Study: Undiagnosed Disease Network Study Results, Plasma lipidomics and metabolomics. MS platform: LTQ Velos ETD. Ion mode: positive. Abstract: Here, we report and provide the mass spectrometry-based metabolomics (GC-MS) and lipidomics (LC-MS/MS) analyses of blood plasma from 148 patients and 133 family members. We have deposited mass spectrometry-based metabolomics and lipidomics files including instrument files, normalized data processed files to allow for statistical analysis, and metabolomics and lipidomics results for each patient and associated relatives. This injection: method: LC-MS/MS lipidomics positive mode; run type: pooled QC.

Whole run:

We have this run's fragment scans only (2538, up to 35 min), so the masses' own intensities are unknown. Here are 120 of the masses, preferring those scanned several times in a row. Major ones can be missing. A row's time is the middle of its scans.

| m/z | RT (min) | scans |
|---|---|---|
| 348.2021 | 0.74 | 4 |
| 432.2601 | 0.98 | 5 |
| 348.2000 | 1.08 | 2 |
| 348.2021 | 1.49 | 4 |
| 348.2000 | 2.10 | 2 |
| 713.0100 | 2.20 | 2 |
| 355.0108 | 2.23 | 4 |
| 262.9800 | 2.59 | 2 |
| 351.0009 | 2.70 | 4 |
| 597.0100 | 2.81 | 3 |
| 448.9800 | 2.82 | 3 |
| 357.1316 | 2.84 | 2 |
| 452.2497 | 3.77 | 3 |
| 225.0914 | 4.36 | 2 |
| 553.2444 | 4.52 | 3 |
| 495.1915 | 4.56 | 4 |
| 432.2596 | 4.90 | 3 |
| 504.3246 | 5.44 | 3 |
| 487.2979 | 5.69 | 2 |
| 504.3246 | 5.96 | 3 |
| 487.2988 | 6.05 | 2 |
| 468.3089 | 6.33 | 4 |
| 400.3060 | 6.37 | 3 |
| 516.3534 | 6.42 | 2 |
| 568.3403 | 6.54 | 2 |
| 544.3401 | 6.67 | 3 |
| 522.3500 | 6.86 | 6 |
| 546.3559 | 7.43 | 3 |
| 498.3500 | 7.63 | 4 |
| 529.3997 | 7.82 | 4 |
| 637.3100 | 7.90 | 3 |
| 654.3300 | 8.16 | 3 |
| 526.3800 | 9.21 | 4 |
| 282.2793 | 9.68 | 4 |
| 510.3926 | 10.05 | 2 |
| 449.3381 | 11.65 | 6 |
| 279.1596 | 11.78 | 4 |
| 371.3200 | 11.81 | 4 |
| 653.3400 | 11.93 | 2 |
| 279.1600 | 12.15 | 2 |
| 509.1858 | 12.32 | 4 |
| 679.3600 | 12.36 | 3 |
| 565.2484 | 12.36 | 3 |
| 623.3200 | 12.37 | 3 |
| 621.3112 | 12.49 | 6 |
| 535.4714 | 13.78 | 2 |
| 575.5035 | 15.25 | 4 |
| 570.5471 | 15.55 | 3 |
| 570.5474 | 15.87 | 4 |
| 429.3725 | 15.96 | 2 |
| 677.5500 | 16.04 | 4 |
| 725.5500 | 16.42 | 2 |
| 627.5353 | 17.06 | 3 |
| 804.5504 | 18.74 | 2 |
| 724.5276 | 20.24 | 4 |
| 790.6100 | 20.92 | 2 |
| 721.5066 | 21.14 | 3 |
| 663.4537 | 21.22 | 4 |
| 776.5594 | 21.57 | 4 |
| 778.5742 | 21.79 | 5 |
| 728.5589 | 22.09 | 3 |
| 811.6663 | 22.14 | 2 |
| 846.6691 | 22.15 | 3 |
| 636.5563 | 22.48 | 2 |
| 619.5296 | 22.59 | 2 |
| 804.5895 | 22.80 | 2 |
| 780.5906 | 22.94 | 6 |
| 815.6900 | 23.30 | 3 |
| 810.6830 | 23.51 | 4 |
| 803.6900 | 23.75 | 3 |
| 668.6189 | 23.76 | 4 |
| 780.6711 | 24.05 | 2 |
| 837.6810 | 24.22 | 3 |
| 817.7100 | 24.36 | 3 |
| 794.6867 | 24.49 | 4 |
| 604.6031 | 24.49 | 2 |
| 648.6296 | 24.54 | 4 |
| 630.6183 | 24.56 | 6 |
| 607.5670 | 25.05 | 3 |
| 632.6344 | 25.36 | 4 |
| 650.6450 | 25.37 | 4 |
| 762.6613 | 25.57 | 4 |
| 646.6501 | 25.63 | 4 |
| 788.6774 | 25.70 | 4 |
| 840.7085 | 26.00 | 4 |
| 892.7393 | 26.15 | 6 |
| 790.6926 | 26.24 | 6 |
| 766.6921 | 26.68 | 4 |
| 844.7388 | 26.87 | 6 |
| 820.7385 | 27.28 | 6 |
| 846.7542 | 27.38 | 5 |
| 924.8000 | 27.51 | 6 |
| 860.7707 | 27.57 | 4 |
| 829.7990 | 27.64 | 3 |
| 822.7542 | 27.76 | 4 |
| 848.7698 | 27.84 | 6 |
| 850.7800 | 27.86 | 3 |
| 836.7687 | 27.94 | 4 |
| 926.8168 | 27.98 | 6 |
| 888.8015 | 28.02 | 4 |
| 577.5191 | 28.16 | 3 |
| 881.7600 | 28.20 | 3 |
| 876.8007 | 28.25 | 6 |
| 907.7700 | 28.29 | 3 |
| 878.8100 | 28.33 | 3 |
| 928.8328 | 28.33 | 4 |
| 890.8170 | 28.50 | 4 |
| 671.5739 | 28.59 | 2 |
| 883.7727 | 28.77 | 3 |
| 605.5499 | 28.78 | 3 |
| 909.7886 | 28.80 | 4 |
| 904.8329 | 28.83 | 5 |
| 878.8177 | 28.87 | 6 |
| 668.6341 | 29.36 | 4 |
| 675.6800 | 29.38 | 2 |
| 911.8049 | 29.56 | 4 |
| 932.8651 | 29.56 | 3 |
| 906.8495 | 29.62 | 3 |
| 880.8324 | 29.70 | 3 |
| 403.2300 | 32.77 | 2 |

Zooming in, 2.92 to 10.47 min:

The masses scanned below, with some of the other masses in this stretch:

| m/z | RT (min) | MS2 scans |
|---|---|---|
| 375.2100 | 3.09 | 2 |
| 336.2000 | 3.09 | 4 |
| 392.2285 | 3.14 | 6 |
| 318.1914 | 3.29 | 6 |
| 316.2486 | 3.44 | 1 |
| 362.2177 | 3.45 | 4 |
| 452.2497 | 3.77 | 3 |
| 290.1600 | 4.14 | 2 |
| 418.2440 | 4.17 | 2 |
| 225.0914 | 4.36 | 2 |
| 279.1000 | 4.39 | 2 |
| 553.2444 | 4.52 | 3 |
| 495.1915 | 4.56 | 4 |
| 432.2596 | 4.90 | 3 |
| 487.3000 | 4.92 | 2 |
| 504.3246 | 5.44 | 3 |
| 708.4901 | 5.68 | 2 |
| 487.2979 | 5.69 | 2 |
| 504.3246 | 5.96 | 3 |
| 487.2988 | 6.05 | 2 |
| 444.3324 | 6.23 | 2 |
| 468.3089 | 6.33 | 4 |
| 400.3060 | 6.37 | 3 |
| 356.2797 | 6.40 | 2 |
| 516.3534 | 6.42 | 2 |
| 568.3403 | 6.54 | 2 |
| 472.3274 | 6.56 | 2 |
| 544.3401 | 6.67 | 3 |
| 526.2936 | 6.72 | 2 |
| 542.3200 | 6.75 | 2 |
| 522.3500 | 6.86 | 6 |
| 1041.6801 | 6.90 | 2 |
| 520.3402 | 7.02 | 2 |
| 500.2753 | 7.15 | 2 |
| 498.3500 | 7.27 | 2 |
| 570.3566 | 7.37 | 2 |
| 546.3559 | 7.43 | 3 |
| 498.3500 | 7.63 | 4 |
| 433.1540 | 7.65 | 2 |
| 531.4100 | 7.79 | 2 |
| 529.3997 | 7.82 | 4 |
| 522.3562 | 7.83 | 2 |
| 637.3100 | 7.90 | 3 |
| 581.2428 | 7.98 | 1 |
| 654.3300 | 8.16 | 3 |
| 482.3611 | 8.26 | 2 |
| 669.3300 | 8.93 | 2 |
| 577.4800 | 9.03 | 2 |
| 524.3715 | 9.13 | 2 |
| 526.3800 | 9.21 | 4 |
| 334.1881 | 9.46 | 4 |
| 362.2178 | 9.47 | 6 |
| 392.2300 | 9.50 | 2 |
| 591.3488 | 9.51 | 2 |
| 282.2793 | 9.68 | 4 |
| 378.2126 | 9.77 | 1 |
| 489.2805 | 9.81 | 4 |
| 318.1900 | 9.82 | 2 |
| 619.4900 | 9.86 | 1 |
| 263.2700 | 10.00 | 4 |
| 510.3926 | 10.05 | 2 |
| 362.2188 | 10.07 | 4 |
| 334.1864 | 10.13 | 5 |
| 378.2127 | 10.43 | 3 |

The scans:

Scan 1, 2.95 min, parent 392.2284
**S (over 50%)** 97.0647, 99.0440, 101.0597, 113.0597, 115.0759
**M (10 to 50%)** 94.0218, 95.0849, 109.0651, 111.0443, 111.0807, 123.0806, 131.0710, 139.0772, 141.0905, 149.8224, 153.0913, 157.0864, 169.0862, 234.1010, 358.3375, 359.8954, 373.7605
Ion formula probably C18H34NO8+.
Fragment ions:
- 95.0849 C7H11+
- 97.0647 C6H9O+
- 99.0440 C5H7O2+
- 101.0597 C5H9O2+
- 109.0651 C7H9O+
- 111.0443 C6H7O2+
- 111.0807 C7H11O+
- 113.0597 C6H9O2+
- 115.0759 C6H11O2+
- 123.0806 C8H11O+
- 131.0710 C6H11O3+
- 141.0905 C8H13O2+
- 153.0913 C9H13O2+
- 157.0864 C8H13O3+
- 169.0862 C9H13O3+

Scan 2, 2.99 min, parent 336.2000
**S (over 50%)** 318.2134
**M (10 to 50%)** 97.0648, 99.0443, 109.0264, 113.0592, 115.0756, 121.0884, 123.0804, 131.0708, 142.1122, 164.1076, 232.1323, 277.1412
Ion formula probably C15H30NO7+. This ion alone may not settle the call.
Fragment ions:
- 97.0648 C6H9O+
- 99.0443 C5H7O2+
- 113.0592 C6H9O2+
- 115.0756 C6H11O2+
- 121.0884 C8H11N+•
- 123.0804 C8H11O+
- 131.0708 C6H11O3+
- 164.1076 C10H14NO+
- 232.1323 C14H18NO2+

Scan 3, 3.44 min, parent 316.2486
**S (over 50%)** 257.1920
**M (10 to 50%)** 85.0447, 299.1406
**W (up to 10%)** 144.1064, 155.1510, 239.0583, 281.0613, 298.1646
Ion formula probably C17H34NO4+. This scan alone may not settle the call.

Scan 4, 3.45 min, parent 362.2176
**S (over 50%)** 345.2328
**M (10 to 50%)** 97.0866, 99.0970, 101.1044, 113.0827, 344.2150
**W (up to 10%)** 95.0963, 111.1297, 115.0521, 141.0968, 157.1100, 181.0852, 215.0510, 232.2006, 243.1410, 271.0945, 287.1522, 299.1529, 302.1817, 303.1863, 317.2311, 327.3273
Composition C17H32NO7+; not identified further. This scan alone may not settle the call. Some main peaks are unassigned, so the spectrum may be mixed.

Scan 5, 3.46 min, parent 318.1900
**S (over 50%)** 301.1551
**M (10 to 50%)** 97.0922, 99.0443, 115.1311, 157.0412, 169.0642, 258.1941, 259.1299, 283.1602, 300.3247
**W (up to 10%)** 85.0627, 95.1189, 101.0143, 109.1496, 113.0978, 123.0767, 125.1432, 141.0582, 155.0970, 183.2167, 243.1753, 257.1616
Composition C15H28NO6+; not identified further. This scan alone may not settle the call.

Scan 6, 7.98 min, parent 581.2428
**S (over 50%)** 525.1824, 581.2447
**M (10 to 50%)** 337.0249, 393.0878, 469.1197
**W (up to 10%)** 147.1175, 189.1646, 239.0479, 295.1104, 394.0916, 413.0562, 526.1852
Neutral losses: C4H8 to 525.1824. Small ions: 147.1175 C11H15+. No confident formula. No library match.

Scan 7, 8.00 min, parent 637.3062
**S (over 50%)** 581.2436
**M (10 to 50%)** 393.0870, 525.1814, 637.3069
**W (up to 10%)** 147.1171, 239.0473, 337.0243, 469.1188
Ion formula probably C33H51O8P2+. This ion alone may not settle the call.
Fragment ions:
- 337.0243 C11H15O8P2+
- 393.0870 C15H23O8P2+
- 469.1188 C21H27O8P2+
- 525.1814 C25H35O8P2+
- 581.2436 C29H43O8P2+ (loss of C4H8)
- 637.3069 C33H51O8P2+ precursor

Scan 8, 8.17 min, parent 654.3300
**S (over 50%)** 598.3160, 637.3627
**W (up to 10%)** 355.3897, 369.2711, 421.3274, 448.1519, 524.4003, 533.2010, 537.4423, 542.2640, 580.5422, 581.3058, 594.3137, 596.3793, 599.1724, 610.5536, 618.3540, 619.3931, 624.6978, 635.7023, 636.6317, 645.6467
Ion formula probably C33H54NO8P2+. This scan alone may not settle the call.

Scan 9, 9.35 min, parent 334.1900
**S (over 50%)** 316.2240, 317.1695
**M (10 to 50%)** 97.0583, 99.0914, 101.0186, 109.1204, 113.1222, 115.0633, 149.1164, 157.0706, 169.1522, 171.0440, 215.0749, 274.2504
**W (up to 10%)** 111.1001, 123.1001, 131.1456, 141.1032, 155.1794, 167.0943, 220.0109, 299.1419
Small ions: 155.1794 C11H23+, 141.1032 C7H13N2O+, 99.0914 C5H11N2+. No confident formula. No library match.

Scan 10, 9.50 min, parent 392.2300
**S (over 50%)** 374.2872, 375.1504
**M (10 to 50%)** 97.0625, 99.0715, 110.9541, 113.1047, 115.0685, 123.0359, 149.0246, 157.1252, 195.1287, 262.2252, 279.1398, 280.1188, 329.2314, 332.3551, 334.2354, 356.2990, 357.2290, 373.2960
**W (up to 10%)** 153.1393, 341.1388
Ion formula probably C18H34NO8+. This scan alone may not settle the call.

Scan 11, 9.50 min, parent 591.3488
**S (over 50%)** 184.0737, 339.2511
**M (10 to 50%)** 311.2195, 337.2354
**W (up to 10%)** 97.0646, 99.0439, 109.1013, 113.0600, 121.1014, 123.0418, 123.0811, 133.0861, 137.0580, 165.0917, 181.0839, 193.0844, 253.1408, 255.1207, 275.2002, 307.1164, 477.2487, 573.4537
Small ions: 133.0861 C6H13O3+, 123.0811 C8H11O+. Ranked ion formulas (unconfirmed): C31H52NaO9+, score 0.10. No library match.

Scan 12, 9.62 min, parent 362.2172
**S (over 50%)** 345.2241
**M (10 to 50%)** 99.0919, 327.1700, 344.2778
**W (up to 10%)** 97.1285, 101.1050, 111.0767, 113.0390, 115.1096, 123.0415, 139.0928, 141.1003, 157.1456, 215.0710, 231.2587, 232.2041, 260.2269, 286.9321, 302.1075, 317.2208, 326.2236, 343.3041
Composition C17H32NO7+; not identified further. This scan alone may not settle the call.

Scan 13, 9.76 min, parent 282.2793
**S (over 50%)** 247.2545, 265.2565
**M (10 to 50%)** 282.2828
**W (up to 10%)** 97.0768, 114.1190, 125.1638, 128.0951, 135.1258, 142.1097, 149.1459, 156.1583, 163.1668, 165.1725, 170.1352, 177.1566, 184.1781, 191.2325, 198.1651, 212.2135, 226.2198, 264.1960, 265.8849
Ion formula probably C18H36NO+.

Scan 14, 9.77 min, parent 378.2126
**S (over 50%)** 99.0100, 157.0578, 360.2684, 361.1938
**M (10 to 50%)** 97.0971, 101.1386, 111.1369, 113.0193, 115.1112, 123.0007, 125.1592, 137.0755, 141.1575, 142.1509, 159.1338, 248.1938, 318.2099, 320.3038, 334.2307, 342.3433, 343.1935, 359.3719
No confident formula. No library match.

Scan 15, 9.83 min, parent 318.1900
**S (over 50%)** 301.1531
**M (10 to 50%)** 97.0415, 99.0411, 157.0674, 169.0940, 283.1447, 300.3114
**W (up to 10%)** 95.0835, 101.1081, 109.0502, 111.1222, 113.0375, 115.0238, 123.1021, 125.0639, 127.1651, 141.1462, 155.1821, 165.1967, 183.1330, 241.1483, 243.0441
Composition C15H28NO6+; not identified further. This scan alone may not settle the call.

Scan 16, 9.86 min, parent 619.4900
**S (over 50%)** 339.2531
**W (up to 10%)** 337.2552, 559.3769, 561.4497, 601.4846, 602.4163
Ranked ion formulas (unconfirmed): C38H67O6+, score 0.11. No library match.

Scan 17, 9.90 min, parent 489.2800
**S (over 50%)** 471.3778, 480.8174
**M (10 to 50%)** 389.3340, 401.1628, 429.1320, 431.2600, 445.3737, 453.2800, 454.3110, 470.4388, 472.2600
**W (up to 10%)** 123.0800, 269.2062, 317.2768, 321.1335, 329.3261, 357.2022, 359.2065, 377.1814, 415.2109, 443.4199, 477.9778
Ion formula probably C26H42NaO7+. This scan alone may not settle the call.

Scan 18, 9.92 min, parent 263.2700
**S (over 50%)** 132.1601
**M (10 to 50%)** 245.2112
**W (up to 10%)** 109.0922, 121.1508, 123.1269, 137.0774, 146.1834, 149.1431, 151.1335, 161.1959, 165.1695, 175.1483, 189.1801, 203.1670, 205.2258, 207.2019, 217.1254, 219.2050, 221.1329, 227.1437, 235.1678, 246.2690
Ion formula probably C14H35N2O2+. This scan alone may not settle the call. Some main peaks are unassigned, so the spectrum may be mixed.

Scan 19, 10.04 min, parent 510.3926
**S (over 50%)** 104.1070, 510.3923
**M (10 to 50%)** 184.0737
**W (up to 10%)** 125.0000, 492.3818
Probably LPC O-18:0, C26H56NO6P, as [M+H]+.
Fragment ions:
- 104.1070 C5H14NO+
- 125.0000 C2H6O4P+
- 184.0737 C5H15NO4P+
- 510.3923 C26H57NO6P+ precursor

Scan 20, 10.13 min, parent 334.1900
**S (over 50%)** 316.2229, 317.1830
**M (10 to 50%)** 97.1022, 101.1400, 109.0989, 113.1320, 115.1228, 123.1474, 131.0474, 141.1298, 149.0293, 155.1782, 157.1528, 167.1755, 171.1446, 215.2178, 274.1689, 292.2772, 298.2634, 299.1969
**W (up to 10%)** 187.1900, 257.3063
Neutral losses: C2H4O2 to 274.1689. Small ions: 115.1228 C6H15N2+, 113.1320 C8H17+. No confident formula. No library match.

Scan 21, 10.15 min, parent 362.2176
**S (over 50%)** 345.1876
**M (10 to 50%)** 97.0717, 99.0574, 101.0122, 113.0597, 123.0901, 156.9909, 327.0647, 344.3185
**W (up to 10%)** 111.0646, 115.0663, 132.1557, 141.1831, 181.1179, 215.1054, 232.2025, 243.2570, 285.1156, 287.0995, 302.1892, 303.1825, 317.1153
Composition C17H32NO7+; not identified further. This scan alone may not settle the call.

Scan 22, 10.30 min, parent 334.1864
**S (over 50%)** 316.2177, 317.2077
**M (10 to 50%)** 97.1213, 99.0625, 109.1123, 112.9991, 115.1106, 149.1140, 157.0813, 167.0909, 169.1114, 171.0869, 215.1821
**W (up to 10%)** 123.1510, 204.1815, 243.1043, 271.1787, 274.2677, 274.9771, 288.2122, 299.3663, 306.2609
Ion formula probably C15H28NO7+. This scan alone may not settle the call.

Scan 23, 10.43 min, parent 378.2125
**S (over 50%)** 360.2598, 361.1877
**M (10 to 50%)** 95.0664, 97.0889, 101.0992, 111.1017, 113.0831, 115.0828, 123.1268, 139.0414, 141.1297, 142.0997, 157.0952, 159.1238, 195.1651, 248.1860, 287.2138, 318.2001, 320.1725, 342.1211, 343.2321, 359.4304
Neutral losses: NH3 to 361.1877. Small ions: 159.1238 C6H15N4O+. No confident formula. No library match.

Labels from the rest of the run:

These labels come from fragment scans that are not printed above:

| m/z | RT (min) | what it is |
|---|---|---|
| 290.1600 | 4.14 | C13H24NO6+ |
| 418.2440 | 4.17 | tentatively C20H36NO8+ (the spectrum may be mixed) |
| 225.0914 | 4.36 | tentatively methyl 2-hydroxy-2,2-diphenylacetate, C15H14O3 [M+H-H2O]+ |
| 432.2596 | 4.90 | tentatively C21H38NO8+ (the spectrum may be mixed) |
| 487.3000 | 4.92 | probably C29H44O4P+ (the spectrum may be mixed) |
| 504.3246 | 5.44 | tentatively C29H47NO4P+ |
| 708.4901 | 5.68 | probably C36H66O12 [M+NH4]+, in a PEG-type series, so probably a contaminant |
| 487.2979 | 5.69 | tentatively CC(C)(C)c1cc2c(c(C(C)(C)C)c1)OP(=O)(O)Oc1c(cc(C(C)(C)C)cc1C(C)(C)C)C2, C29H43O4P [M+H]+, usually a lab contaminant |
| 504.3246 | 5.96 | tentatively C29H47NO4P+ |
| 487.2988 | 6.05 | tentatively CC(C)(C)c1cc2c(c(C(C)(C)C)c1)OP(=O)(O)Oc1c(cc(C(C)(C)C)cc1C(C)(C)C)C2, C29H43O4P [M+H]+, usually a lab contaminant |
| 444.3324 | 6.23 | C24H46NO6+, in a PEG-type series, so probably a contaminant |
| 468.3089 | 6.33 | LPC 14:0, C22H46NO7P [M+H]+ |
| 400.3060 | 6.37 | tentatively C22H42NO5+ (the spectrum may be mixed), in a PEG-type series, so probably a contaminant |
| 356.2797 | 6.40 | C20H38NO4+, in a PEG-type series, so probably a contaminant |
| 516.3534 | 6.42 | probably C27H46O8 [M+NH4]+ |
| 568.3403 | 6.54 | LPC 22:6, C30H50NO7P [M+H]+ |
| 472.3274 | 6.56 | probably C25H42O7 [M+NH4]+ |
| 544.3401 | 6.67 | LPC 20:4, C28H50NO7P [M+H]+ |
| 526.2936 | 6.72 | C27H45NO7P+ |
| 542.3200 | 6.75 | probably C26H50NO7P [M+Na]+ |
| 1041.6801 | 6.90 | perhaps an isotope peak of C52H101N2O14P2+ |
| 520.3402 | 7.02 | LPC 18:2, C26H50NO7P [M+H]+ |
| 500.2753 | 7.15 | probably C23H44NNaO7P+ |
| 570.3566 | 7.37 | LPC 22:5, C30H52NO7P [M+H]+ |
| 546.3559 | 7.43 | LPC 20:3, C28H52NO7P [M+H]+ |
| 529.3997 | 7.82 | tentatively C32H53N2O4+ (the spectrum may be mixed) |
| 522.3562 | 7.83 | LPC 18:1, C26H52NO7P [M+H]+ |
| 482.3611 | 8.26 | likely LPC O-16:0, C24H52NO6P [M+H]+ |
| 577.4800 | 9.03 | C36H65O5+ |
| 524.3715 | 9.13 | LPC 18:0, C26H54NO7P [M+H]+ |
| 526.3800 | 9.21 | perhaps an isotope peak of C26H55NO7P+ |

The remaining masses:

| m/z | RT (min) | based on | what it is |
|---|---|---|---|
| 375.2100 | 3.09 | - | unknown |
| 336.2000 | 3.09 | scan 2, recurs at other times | tentatively C15H30NO7+ (perhaps background, or a peak's tail) |
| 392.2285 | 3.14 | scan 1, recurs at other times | tentatively C18H34NO8+ (perhaps background, or a peak's tail) |
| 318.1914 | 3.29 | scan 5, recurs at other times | probably C15H28NO6+ (perhaps background, or a peak's tail) |
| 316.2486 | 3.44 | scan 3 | tentatively C17H34NO4+ |
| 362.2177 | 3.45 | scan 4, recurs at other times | probably C17H32NO7+ (the spectrum may be mixed) (perhaps background, or a peak's tail) |
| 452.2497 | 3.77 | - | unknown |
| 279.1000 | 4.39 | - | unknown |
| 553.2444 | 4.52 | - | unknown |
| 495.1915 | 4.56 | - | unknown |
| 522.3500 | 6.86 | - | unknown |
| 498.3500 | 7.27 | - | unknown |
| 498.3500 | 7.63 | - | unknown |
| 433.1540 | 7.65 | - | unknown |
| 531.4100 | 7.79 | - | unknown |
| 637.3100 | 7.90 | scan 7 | tentatively C33H51O8P2+ |
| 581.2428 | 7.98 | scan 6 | unknown |
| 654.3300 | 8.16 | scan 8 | tentatively C33H54NO8P2+ |
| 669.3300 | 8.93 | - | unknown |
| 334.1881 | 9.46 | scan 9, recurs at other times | unknown (perhaps background, or a peak's tail) |
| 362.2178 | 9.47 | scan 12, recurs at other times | probably C17H32NO7+ (perhaps background, or a peak's tail) |
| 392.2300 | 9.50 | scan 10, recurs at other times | tentatively C18H34NO8+ (perhaps background, or a peak's tail) |
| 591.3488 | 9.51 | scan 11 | unknown |
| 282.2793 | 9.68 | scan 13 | tentatively C18H36NO+ |
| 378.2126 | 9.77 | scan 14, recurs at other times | unknown (perhaps background, or a peak's tail) |
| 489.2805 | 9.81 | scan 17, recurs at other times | tentatively C26H42NaO7+ (perhaps background, or a peak's tail) |
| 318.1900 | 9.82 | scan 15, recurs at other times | probably C15H28NO6+ (perhaps background, or a peak's tail) |
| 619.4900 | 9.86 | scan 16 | unknown |
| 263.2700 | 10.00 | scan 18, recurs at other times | tentatively C14H35N2O2+ (the spectrum may be mixed) (perhaps background, or a peak's tail) |
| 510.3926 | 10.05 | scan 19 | likely LPC O-18:0, C26H56NO6P [M+H]+ |
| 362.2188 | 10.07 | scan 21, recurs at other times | probably C17H32NO7+ (perhaps background, or a peak's tail) |
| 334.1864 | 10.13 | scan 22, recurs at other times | tentatively C15H28NO7+ (perhaps background, or a peak's tail) |
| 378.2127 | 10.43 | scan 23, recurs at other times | unknown (perhaps background, or a peak's tail) |